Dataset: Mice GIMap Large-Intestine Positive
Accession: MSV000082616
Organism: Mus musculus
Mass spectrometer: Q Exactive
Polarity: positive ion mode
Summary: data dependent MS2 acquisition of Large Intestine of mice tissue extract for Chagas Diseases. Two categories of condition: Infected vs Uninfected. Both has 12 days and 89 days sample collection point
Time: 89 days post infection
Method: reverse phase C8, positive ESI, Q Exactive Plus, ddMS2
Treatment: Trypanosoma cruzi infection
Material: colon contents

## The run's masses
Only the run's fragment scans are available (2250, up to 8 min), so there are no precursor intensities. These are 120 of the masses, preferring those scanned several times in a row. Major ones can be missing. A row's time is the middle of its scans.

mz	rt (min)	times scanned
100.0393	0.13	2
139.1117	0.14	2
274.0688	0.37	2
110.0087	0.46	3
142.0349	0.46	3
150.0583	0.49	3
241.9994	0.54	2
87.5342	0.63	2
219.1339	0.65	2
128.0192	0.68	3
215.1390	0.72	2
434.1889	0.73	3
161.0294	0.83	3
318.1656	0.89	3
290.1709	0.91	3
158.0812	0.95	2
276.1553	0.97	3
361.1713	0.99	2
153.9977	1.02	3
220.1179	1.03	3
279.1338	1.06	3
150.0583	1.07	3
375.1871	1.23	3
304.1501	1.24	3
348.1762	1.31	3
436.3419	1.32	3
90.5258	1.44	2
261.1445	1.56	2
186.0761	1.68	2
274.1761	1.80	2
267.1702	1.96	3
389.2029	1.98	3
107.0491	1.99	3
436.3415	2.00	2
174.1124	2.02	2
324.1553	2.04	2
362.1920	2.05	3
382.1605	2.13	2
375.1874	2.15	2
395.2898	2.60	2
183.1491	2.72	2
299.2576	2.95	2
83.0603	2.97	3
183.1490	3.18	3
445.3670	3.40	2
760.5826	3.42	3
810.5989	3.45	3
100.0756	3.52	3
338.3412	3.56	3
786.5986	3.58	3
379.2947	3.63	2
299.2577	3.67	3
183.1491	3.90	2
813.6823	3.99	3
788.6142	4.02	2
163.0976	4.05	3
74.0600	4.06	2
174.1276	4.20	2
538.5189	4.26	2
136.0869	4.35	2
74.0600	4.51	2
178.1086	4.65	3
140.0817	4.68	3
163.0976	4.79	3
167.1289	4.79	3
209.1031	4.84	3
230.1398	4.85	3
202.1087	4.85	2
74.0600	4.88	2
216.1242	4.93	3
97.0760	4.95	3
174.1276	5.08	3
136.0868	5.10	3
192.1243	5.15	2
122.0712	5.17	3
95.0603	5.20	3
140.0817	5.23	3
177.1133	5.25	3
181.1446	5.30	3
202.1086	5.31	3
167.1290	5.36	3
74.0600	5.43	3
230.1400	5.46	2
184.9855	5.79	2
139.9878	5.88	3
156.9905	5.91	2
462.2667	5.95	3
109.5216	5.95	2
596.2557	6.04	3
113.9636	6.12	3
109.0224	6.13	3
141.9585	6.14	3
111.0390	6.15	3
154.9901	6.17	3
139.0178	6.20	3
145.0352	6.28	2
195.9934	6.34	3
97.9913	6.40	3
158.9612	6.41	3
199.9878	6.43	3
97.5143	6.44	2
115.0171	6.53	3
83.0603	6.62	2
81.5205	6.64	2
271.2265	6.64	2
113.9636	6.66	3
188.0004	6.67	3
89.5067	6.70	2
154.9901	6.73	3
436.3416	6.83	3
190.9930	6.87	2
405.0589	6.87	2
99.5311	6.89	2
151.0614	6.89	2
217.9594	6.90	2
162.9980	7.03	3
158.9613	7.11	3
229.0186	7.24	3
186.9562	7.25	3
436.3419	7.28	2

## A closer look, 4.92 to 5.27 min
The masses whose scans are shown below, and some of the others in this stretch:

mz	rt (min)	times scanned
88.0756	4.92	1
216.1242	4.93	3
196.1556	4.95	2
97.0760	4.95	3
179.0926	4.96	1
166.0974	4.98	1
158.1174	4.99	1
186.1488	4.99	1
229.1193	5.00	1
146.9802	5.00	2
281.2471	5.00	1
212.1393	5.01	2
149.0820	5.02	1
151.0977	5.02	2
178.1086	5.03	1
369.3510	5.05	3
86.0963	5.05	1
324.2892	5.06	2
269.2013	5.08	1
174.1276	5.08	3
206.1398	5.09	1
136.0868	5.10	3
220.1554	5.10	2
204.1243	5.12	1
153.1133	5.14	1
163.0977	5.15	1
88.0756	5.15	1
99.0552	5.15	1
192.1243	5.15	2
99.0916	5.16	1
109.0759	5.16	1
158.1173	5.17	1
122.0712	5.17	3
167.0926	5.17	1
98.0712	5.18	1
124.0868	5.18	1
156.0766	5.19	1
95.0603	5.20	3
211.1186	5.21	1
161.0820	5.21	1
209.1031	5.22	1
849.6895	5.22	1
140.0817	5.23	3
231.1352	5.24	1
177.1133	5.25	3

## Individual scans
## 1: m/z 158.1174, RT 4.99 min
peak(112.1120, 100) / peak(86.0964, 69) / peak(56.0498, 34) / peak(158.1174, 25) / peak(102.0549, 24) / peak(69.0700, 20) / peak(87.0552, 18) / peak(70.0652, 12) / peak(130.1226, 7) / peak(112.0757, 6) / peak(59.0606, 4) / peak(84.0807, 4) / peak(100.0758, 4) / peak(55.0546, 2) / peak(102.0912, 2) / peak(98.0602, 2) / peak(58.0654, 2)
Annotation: C8H16NO2+; most likely C8H15NO2 as [M+H]+. No structure assigned. Class: Carboxylic acids and derivatives.
Peaks:
56.0498 = C3H6N+ (loss of C5H10O2)
69.0700 = C5H9+ (loss of C3H7NO2)
70.0652 = C4H8N+ (loss of C4H8O2)
86.0964 = C5H12N+ (loss of C3H4O2)
102.0549 = C4H8NO2+ (loss of C4H8)
112.0757 = C6H10NO+ (loss of C2H6O)
112.1120 = C7H14N+ (loss of CH2O2)
130.1226 = C7H16NO+ (loss of CO)
158.1174 = C8H16NO2+ (precursor)
Ranked candidates for C8H15NO2 [M+H]+:
0.13 2-(ethenylamino)-4-methylpentanoic acid, C=CNC(CC(C)C)C(=O)O
0.04 2-methyl-4-(2-methylpropyl)-1,3-oxazolidin-5-one, CC(C)CC1NC(C)OC1=O
0.83 not listed

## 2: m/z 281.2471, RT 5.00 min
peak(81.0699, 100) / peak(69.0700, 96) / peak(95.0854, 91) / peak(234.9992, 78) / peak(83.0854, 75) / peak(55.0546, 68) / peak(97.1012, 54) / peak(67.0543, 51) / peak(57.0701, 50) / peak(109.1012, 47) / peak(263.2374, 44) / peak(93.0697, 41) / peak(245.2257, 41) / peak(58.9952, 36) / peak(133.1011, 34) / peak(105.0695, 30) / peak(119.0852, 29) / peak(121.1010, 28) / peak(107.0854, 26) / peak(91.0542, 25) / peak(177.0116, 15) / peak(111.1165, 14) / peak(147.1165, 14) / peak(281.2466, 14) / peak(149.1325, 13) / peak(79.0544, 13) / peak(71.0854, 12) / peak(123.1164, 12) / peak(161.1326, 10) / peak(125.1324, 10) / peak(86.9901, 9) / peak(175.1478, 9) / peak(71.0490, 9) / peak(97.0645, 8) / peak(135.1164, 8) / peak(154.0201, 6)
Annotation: Tentative: FA 18:2 (C18H32O2, [M+H]+). The chain is known only by its carbons and double bonds. Belongs to fatty acid.
Peaks:
55.0546 = C4H7+
57.0701 = C4H9+
67.0543 = C5H7+
69.0700 = C5H9+
71.0854 = C5H11+
79.0544 = C6H7+
81.0699 = C6H9+
83.0854 = C6H11+ (loss of C12H22O2)
91.0542 = C7H7+
93.0697 = C7H9+ (loss of C11H24O2)
95.0854 = C7H11+ (loss of C11H22O2)
97.0645 = C6H9O+ (loss of C12H24O)
97.1012 = C7H13+ (loss of C11H20O2)
105.0695 = C8H9+
107.0854 = C8H11+ (loss of C10H22O2)
109.1012 = C8H13+ (loss of C10H20O2)
111.1165 = C8H15+ (loss of C10H18O2)
119.0852 = C9H11+
121.1010 = C9H13+ (loss of C9H20O2)
123.1164 = C9H15+ (loss of C9H18O2)
133.1011 = C10H13+
135.1164 = C10H15+ (loss of C8H18O2)
147.1165 = C11H15+
149.1325 = C11H17+ (loss of C7H16O2)
245.2257 = C18H29+ (loss of 2 H2O)
263.2374 = C18H31O+ (loss of H2O)
281.2466 = C18H33O2+ (precursor)

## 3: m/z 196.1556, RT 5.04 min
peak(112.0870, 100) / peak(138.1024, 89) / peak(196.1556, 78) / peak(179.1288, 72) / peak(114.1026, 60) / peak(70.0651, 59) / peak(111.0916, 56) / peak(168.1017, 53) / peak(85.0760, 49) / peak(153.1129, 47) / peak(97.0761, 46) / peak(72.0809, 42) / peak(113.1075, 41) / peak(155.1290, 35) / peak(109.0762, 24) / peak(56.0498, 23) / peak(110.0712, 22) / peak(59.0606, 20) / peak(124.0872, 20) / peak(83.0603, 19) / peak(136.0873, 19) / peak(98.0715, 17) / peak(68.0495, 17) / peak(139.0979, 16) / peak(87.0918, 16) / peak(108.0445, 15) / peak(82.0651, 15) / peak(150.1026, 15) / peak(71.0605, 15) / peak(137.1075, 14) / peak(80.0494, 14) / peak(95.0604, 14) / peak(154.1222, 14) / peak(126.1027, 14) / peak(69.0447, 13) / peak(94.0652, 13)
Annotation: Ion formula C9H18N5+; adduct and structure open.
Peaks:
56.0498 = C3H6N+ (loss of C6H12N4)
59.0606 = C2H7N2+ (loss of C7H11N3)
68.0495 = C4H6N+ (loss of C5H12N4)
69.0447 = C3H5N2+ (loss of C6H13N3)
70.0651 = C4H8N+ (loss of C5H10N4)
71.0605 = C3H7N2+ (loss of C6H11N3)
72.0809 = C4H10N+ (loss of C5H8N4)
80.0494 = C5H6N+ (loss of C4H12N4)
82.0651 = C5H8N+ (loss of C4H10N4)
83.0603 = C4H7N2+ (loss of C5H11N3)
85.0760 = C4H9N2+ (loss of C5H9N3)
87.0918 = C4H11N2+ (loss of C5H7N3)
94.0652 = C6H8N+ (loss of C3H10N4)
95.0604 = C5H7N2+ (loss of C4H11N3)
97.0761 = C5H9N2+ (loss of C4H9N3)
98.0715 = C4H8N3+ (loss of C5H10N2)
109.0762 = C6H9N2+ (loss of C3H9N3)
110.0712 = C5H8N3+ (loss of C4H10N2)
111.0916 = C6H11N2+ (loss of C3H7N3)
112.0870 = C5H10N3+ (loss of C4H8N2)
113.1075 = C6H13N2+ (loss of C3H5N3)
114.1026 = C5H12N3+ (loss of C4H6N2)
124.0872 = C6H10N3+ (loss of C3H8N2)
126.1027 = C6H12N3+ (loss of C3H6N2)
136.0873 = C7H10N3+ (loss of C2H8N2)
137.1075 = C8H13N2+ (loss of CH5N3)
138.1024 = C7H12N3+ (loss of C2H6N2)
139.0979 = C6H11N4+ (loss of C3H7N)
150.1026 = C8H12N3+ (loss of CH6N2)
153.1129 = C7H13N4+ (loss of C2H5N)
155.1290 = C7H15N4+ (loss of C2H3N)
179.1288 = C9H15N4+ (loss of NH3)
196.1556 = C9H18N5+ (precursor)

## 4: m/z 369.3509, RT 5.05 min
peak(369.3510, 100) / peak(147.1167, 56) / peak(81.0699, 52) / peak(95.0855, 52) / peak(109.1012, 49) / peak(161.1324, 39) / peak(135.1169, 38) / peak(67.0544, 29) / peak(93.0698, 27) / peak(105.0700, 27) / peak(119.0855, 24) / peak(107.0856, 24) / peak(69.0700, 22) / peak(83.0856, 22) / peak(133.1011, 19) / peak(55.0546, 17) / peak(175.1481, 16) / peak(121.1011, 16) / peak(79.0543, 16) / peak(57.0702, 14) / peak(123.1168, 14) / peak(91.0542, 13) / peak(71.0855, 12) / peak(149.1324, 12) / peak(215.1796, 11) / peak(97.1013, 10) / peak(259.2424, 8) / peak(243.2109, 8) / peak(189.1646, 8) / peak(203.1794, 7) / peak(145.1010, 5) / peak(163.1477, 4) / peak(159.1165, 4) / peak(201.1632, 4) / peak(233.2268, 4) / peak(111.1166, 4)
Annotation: Ion formula C27H45+; adduct and structure open. Class: Steroids and steroid derivatives.
Peaks:
55.0546 = C4H7+
57.0702 = C4H9+
67.0544 = C5H7+
69.0700 = C5H9+
71.0855 = C5H11+
79.0543 = C6H7+
81.0699 = C6H9+
83.0856 = C6H11+
91.0542 = C7H7+
93.0698 = C7H9+
95.0855 = C7H11+
97.1013 = C7H13+
105.0700 = C8H9+
107.0856 = C8H11+
109.1012 = C8H13+
111.1166 = C8H15+
119.0855 = C9H11+
121.1011 = C9H13+
123.1168 = C9H15+
133.1011 = C10H13+
135.1169 = C10H15+
145.1010 = C11H13+
147.1167 = C11H15+
149.1324 = C11H17+
159.1165 = C12H15+
161.1324 = C12H17+
163.1477 = C12H19+
175.1481 = C13H19+ (loss of C14H26)
189.1646 = C14H21+ (loss of C13H24)
201.1632 = C15H21+ (loss of C12H24)
203.1794 = C15H23+ (loss of C12H22)
215.1796 = C16H23+ (loss of C11H22)
233.2268 = C17H29+ (loss of C10H16)
243.2109 = C18H27+ (loss of C9H18)
259.2424 = C19H31+ (loss of C8H14)
369.3510 = C27H45+ (precursor)

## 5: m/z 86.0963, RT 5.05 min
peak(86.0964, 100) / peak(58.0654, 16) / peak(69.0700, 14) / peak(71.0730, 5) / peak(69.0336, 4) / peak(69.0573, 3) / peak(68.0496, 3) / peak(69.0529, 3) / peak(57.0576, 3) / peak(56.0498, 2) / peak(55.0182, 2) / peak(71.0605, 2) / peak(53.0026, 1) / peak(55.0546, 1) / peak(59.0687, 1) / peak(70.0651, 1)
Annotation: Ion formula C5H12N+; adduct and structure open. Class: Organonitrogen compounds.
Peaks:
55.0546 = C4H7+ (loss of CH5N)
56.0498 = C3H6N+ (loss of C2H6)
58.0654 = C3H8N+ (loss of C2H4)
69.0700 = C5H9+ (loss of NH3)
70.0651 = C4H8N+ (loss of CH4)
86.0964 = C5H12N+ (precursor)

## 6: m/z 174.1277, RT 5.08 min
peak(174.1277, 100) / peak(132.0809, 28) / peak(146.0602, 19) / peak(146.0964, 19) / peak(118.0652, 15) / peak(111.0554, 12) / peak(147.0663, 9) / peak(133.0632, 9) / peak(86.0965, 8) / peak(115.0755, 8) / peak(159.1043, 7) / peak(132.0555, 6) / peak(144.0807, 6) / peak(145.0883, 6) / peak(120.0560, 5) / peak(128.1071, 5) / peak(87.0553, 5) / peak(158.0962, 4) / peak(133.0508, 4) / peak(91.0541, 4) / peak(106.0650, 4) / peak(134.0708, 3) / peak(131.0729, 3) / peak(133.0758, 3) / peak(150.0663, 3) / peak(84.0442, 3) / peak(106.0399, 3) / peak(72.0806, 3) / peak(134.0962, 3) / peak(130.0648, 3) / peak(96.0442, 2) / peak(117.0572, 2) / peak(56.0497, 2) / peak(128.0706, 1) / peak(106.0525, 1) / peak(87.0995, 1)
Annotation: Ion formula C12H16N+; adduct and structure open.
Peaks:
56.0497 = C3H6N+ (loss of C9H10)
72.0806 = C4H10N+ (loss of C8H6)
86.0965 = C5H12N+ (loss of C7H4)
91.0541 = C7H7+ (loss of C5H9N)
106.0650 = C7H8N+ (loss of C5H8)
118.0652 = C8H8N+ (loss of C4H8)
130.0648 = C9H8N+ (loss of C3H8)
131.0729 = C9H9N+•
132.0809 = C9H10N+ (loss of C3H6)
134.0962 = C9H12N+ (loss of C3H4)
144.0807 = C10H10N+ (loss of C2H6)
145.0883 = C10H11N+•
146.0964 = C10H12N+ (loss of C2H4)
158.0962 = C11H12N+ (loss of CH4)
159.1043 = C11H13N+•
174.1277 = C12H16N+ (precursor)
Ranked candidates:
0.15 2,2,4-Trimethyl-1,2-dihydroquinoline, CC1=CC(C)(C)Nc2ccccc21 as [M+H]+
0.04 2-(1,2,3,4-tetrahydroquinolin-2-yl)propan-2-ol, CC(C)(O)C1CCc2ccccc2N1 as [M+H-H2O]+
0.81 not listed

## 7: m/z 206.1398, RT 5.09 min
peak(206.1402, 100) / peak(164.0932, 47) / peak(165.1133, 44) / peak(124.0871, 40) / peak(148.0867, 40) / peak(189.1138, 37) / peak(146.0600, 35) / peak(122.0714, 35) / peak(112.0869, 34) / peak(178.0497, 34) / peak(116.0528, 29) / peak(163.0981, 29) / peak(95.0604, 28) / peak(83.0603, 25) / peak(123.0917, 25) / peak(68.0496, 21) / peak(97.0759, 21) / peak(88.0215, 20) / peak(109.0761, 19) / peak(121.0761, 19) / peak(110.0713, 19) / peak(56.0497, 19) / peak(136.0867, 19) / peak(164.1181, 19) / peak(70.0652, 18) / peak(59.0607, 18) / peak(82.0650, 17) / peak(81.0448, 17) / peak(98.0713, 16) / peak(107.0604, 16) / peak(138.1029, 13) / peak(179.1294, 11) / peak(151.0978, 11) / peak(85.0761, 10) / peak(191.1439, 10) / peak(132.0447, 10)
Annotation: Ion formula probably C10H16N5+.
Peaks:
56.0497 = C3H6N+ (loss of C7H10N4)
59.0607 = C2H7N2+ (loss of C8H9N3)
68.0496 = C4H6N+ (loss of C6H10N4)
70.0652 = C4H8N+ (loss of C6H8N4)
81.0448 = C4H5N2+ (loss of C6H11N3)
82.0650 = C5H8N+ (loss of C5H8N4)
83.0603 = C4H7N2+ (loss of C6H9N3)
85.0761 = C4H9N2+ (loss of C6H7N3)
95.0604 = C5H7N2+ (loss of C5H9N3)
97.0759 = C5H9N2+ (loss of C5H7N3)
98.0713 = C4H8N3+ (loss of C6H8N2)
107.0604 = C6H7N2+ (loss of C4H9N3)
109.0761 = C6H9N2+ (loss of C4H7N3)
110.0713 = C5H8N3+ (loss of C5H8N2)
112.0869 = C5H10N3+ (loss of C5H6N2)
121.0761 = C7H9N2+ (loss of C3H7N3)
122.0714 = C6H8N3+ (loss of C4H8N2)
123.0917 = C7H11N2+ (loss of C3H5N3)
124.0871 = C6H10N3+ (loss of C4H6N2)
136.0867 = C7H10N3+ (loss of C3H6N2)
138.1029 = C7H12N3+ (loss of C3H4N2)
148.0867 = C8H10N3+ (loss of C2H6N2)
151.0978 = C7H11N4+ (loss of C3H5N)
163.0981 = C8H11N4+ (loss of C2H5N)
164.0932 = C7H10N5+ (loss of C3H6)
164.1181 = C9H14N3+ (loss of CH2N2)
165.1133 = C8H13N4+ (loss of C2H3N)
179.1294 = C9H15N4+ (loss of HCN)
189.1138 = C10H13N4+ (loss of NH3)
206.1402 = C10H16N5+ (precursor)

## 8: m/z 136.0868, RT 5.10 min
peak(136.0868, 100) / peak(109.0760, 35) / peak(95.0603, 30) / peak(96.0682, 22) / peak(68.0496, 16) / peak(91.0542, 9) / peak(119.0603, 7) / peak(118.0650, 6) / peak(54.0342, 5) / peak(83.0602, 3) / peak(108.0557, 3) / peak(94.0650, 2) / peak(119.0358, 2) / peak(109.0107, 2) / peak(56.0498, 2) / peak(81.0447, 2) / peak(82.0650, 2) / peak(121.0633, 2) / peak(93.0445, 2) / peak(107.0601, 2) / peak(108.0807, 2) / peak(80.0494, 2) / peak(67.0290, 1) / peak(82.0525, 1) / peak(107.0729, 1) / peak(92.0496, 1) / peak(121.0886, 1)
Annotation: Ion formula C7H10N3+; adduct and structure open.
Peaks:
54.0342 = C3H4N+ (loss of C4H6N2)
56.0498 = C3H6N+ (loss of C4H4N2)
68.0496 = C4H6N+ (loss of C3H4N2)
80.0494 = C5H6N+ (loss of C2H4N2)
81.0447 = C4H5N2+ (loss of C3H5N)
82.0650 = C5H8N+ (loss of C2H2N2)
83.0602 = C4H7N2+ (loss of C3H3N)
93.0445 = C5H5N2+ (loss of C2H5N)
94.0650 = C6H8N+ (loss of CH2N2)
95.0603 = C5H7N2+ (loss of C2H3N)
107.0601 = C6H7N2+ (loss of CH3N)
108.0557 = C5H6N3+ (loss of C2H4)
109.0760 = C6H9N2+ (loss of HCN)
119.0603 = C7H7N2+ (loss of NH3)
136.0868 = C7H10N3+ (precursor)

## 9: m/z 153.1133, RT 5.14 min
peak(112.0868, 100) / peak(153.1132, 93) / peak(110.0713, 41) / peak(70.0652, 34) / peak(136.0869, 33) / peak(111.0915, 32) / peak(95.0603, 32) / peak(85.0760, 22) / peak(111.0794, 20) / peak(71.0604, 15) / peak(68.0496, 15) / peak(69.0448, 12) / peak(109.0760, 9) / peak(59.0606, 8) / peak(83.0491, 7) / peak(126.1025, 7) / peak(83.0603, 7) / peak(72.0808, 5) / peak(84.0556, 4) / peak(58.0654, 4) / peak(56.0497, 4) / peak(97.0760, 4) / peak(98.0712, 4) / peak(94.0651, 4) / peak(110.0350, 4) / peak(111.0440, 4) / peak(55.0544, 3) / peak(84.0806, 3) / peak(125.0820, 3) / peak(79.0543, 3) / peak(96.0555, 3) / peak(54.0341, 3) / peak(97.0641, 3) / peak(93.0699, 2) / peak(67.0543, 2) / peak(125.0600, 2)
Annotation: Ion formula C7H13N4+; adduct and structure open.
Peaks:
56.0497 = C3H6N+ (loss of C4H7N3)
58.0654 = C3H8N+ (loss of C4H5N3)
59.0606 = C2H7N2+ (loss of C5H6N2)
68.0496 = C4H6N+ (loss of C3H7N3)
69.0448 = C3H5N2+ (loss of C4H8N2)
70.0652 = C4H8N+ (loss of C3H5N3)
71.0604 = C3H7N2+ (loss of C4H6N2)
72.0808 = C4H10N+ (loss of C3H3N3)
83.0603 = C4H7N2+ (loss of C3H6N2)
84.0556 = C3H6N3+ (loss of C4H7N)
85.0760 = C4H9N2+ (loss of C3H4N2)
95.0603 = C5H7N2+ (loss of C2H6N2)
109.0760 = C6H9N2+ (loss of CH4N2)
110.0713 = C5H8N3+ (loss of C2H5N)
111.0915 = C6H11N2+ (loss of CH2N2)
112.0868 = C5H10N3+ (loss of C2H3N)
126.1025 = C6H12N3+ (loss of HCN)
136.0869 = C7H10N3+ (loss of NH3)
153.1132 = C7H13N4+ (precursor)

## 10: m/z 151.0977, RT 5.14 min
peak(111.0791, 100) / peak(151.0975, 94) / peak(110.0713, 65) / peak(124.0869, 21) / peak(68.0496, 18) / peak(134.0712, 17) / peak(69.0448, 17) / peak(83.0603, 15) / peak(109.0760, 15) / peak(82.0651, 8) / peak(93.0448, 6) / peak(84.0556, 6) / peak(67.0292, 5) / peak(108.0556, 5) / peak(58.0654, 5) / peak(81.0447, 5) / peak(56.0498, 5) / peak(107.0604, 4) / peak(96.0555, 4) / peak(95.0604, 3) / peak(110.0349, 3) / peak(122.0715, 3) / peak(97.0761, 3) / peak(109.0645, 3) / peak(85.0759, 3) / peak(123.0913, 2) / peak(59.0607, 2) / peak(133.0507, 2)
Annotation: Ion formula C7H11N4+; adduct and structure open.
Peaks:
56.0498 = C3H6N+ (loss of C4H5N3)
58.0654 = C3H8N+ (loss of C4H3N3)
67.0292 = C3H3N2+ (loss of C4H8N2)
68.0496 = C4H6N+ (loss of C3H5N3)
69.0448 = C3H5N2+ (loss of C4H6N2)
81.0447 = C4H5N2+ (loss of C3H6N2)
82.0651 = C5H8N+ (loss of C2H3N3)
83.0603 = C4H7N2+ (loss of C3H4N2)
84.0556 = C3H6N3+ (loss of C4H5N)
93.0448 = C5H5N2+ (loss of C2H6N2)
108.0556 = C5H6N3+ (loss of C2H5N)
109.0760 = C6H9N2+ (loss of CH2N2)
110.0713 = C5H8N3+ (loss of C2H3N)
124.0869 = C6H10N3+ (loss of HCN)
134.0712 = C7H8N3+ (loss of NH3)
151.0975 = C7H11N4+ (precursor)

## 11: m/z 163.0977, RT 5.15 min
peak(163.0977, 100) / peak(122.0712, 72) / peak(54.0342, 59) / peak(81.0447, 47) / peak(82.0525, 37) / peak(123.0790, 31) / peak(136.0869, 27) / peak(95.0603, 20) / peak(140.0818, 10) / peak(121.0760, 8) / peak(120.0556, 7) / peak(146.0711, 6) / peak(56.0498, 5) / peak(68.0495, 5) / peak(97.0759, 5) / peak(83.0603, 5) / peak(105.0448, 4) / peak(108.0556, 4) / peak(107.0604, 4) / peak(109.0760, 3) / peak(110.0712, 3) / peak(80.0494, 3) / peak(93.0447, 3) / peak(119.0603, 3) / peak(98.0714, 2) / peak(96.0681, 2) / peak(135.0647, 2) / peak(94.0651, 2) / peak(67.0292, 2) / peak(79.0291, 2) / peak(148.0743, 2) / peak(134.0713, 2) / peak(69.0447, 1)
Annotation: Ion formula C8H11N4+; adduct and structure open.
Peaks:
54.0342 = C3H4N+ (loss of C5H7N3)
56.0498 = C3H6N+ (loss of C5H5N3)
68.0495 = C4H6N+ (loss of C4H5N3)
80.0494 = C5H6N+ (loss of C3H5N3)
81.0447 = C4H5N2+ (loss of C4H6N2)
83.0603 = C4H7N2+ (loss of C4H4N2)
95.0603 = C5H7N2+ (loss of C3H4N2)
97.0759 = C5H9N2+ (loss of C3H2N2)
105.0448 = C6H5N2+ (loss of C2H6N2)
107.0604 = C6H7N2+ (loss of C2H4N2)
108.0556 = C5H6N3+ (loss of C3H5N)
109.0760 = C6H9N2+ (loss of C2H2N2)
110.0712 = C5H8N3+ (loss of C3H3N)
120.0556 = C6H6N3+ (loss of C2H5N)
121.0760 = C7H9N2+ (loss of CH2N2)
122.0712 = C6H8N3+ (loss of C2H3N)
123.0790 = C6H9N3+•
136.0869 = C7H10N3+ (loss of HCN)
146.0711 = C8H8N3+ (loss of NH3)
163.0977 = C8H11N4+ (precursor)

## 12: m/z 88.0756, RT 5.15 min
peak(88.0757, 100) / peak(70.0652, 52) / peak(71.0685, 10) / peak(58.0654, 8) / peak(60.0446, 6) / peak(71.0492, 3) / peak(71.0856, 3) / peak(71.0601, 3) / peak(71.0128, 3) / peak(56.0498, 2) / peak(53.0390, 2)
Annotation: C4H10NO+; most likely C4H9NO as [M+H]+. No structure assigned.
Peaks:
58.0654 = C3H8N+ (loss of CH2O)
60.0446 = C2H6NO+ (loss of C2H4)
70.0652 = C4H8N+ (loss of H2O)
71.0492 = C4H7O+ (loss of NH3)
88.0757 = C4H10NO+ (precursor)
Ranked candidates for C4H9NO [M+H]+:
0.09 2-(1-Aziridinyl)ethanol, OCCN1CC1
0.04 pyrrolidin-3-ol, OC1CCNC1
0.87 not listed

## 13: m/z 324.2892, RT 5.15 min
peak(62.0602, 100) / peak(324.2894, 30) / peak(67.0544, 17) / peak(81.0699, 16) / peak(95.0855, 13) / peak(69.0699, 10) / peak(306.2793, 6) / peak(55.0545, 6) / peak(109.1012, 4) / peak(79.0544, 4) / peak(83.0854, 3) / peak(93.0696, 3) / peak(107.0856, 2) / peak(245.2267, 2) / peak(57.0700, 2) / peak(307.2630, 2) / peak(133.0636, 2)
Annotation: [M+H]+ of NAE 18:2, C20H37NO2.
Peaks:
55.0545 = C4H7+
62.0602 = C2H8NO+
67.0544 = C5H7+
69.0699 = C5H9+
81.0699 = C6H9+
95.0855 = C7H11+
109.1012 = C8H13+
306.2793 = C20H36NO+ (loss of H2O)
324.2894 = C20H38NO2+ (precursor)

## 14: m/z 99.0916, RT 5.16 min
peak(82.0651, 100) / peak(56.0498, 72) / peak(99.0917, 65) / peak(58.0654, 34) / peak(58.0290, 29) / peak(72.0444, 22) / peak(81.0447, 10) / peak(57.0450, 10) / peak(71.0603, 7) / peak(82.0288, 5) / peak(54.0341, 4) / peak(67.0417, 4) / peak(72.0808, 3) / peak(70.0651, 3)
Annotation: Ion formula C5H11N2+; adduct and structure open.
Peaks:
56.0498 = C3H6N+ (loss of C2H5N)
57.0450 = C2H5N2+ (loss of C3H6)
58.0654 = C3H8N+ (loss of C2H3N)
71.0603 = C3H7N2+ (loss of C2H4)
82.0651 = C5H8N+ (loss of NH3)
99.0917 = C5H11N2+ (precursor)

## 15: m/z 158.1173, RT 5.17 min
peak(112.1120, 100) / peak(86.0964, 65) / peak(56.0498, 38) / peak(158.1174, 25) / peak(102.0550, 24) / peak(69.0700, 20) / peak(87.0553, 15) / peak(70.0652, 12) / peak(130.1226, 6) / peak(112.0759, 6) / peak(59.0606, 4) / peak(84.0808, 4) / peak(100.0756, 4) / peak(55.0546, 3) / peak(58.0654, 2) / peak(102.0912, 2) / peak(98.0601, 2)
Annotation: C8H16NO2+; most likely C8H15NO2 as [M+H]+. No structure assigned. Class: Carboxylic acids and derivatives.
Peaks:
56.0498 = C3H6N+ (loss of C5H10O2)
69.0700 = C5H9+ (loss of C3H7NO2)
70.0652 = C4H8N+ (loss of C4H8O2)
86.0964 = C5H12N+ (loss of C3H4O2)
102.0550 = C4H8NO2+ (loss of C4H8)
112.0759 = C6H10NO+ (loss of C2H6O)
112.1120 = C7H14N+ (loss of CH2O2)
130.1226 = C7H16NO+ (loss of CO)
158.1174 = C8H16NO2+ (precursor)
Ranked candidates for C8H15NO2 [M+H]+:
0.13 2-(ethenylamino)-4-methylpentanoic acid, C=CNC(CC(C)C)C(=O)O
0.04 2-methyl-4-(2-methylpropyl)-1,3-oxazolidin-5-one, CC(C)CC1NC(C)OC1=O
0.83 not listed

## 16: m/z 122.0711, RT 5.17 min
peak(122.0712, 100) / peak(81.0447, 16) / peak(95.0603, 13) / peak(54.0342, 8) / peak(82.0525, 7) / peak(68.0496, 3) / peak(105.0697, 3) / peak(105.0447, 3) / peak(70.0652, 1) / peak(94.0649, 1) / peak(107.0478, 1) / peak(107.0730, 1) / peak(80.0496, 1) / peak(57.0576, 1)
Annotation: Ion formula C6H8N3+; adduct and structure open.
Peaks:
54.0342 = C3H4N+ (loss of C3H4N2)
68.0496 = C4H6N+ (loss of C2H2N2)
80.0496 = C5H6N+ (loss of CH2N2)
81.0447 = C4H5N2+ (loss of C2H3N)
95.0603 = C5H7N2+ (loss of HCN)
105.0447 = C6H5N2+ (loss of NH3)
122.0712 = C6H8N3+ (precursor)

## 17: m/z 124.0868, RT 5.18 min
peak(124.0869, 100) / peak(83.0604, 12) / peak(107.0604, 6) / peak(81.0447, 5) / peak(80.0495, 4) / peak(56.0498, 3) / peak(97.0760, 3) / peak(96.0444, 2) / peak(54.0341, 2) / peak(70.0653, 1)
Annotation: Ion formula C6H10N3+; adduct and structure open.
Peaks:
54.0341 = C3H4N+ (loss of C3H6N2)
56.0498 = C3H6N+ (loss of C3H4N2)
70.0653 = C4H8N+ (loss of C2H2N2)
80.0495 = C5H6N+ (loss of CH4N2)
81.0447 = C4H5N2+ (loss of C2H5N)
83.0604 = C4H7N2+ (loss of C2H3N)
97.0760 = C5H9N2+ (loss of HCN)
107.0604 = C6H7N2+ (loss of NH3)
124.0869 = C6H10N3+ (precursor)

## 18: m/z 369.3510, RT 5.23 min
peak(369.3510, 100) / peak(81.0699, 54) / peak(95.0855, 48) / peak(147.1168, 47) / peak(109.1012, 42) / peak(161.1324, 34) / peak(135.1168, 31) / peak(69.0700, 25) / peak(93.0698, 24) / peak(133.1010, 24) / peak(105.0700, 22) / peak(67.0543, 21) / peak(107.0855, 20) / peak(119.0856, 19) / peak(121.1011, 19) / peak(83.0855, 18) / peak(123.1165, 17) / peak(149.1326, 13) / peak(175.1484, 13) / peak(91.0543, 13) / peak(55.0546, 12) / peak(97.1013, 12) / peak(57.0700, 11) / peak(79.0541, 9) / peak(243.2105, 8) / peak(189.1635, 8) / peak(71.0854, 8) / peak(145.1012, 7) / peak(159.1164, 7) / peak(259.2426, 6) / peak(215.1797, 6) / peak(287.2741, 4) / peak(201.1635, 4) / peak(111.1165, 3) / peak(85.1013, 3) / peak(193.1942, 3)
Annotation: Ion formula C27H45+; adduct and structure open. Class: Steroids and steroid derivatives.
Peaks:
55.0546 = C4H7+
57.0700 = C4H9+
67.0543 = C5H7+
69.0700 = C5H9+
71.0854 = C5H11+
79.0541 = C6H7+
81.0699 = C6H9+
83.0855 = C6H11+
85.1013 = C6H13+
91.0543 = C7H7+
93.0698 = C7H9+
95.0855 = C7H11+
97.1013 = C7H13+
105.0700 = C8H9+
107.0855 = C8H11+
109.1012 = C8H13+
111.1165 = C8H15+
119.0856 = C9H11+
121.1011 = C9H13+
123.1165 = C9H15+
133.1010 = C10H13+
135.1168 = C10H15+
145.1012 = C11H13+
147.1168 = C11H15+
149.1326 = C11H17+
159.1164 = C12H15+
161.1324 = C12H17+
175.1484 = C13H19+ (loss of C14H26)
189.1635 = C14H21+ (loss of C13H24)
193.1942 = C14H25+ (loss of C13H20)
201.1635 = C15H21+ (loss of C12H24)
215.1797 = C16H23+ (loss of C11H22)
243.2105 = C18H27+ (loss of C9H18)
259.2426 = C19H31+ (loss of C8H14)
287.2741 = C21H35+ (loss of C6H10)
369.3510 = C27H45+ (precursor)

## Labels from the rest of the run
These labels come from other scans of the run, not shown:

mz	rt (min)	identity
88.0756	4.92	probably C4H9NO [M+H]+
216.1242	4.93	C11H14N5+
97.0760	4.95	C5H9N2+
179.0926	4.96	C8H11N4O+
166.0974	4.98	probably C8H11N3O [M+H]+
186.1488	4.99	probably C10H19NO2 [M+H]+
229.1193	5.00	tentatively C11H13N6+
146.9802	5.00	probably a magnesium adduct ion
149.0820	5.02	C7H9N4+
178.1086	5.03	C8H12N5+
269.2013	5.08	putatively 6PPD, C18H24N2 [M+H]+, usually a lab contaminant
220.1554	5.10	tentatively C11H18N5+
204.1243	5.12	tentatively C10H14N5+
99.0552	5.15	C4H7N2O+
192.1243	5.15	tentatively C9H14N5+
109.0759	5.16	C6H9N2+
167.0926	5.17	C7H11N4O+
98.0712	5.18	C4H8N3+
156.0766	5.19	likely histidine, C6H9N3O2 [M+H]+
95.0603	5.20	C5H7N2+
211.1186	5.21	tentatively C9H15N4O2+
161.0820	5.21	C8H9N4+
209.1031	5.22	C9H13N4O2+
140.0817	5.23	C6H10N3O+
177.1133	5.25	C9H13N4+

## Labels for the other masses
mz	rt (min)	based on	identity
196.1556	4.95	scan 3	C9H18N5+
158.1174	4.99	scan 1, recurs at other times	probably C8H15NO2 [M+H]+ (perhaps background, or a peak's tail)
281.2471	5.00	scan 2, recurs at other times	tentatively FA 18:2 or an isomer, C18H32O2 [M+H]+ (perhaps background, or a peak's tail)
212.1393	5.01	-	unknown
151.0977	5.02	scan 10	C7H11N4+
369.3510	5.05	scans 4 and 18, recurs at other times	C27H45+ (perhaps background, or a peak's tail)
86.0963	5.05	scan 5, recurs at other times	C5H12N+ (perhaps background, or a peak's tail)
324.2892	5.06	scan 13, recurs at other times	NAE 18:2, C20H37NO2 [M+H]+ (perhaps background, or a peak's tail)
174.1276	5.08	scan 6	C12H16N+
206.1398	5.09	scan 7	tentatively C10H16N5+
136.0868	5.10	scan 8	C7H10N3+
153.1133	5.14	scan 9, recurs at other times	C7H13N4+ (perhaps background, or a peak's tail)
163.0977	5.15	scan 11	C8H11N4+
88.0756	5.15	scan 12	probably C4H9NO [M+H]+
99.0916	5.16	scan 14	C5H11N2+
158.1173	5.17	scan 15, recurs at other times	probably C8H15NO2 [M+H]+ (perhaps background, or a peak's tail)
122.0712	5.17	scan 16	C6H8N3+
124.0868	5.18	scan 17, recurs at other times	C6H10N3+ (perhaps background, or a peak's tail)
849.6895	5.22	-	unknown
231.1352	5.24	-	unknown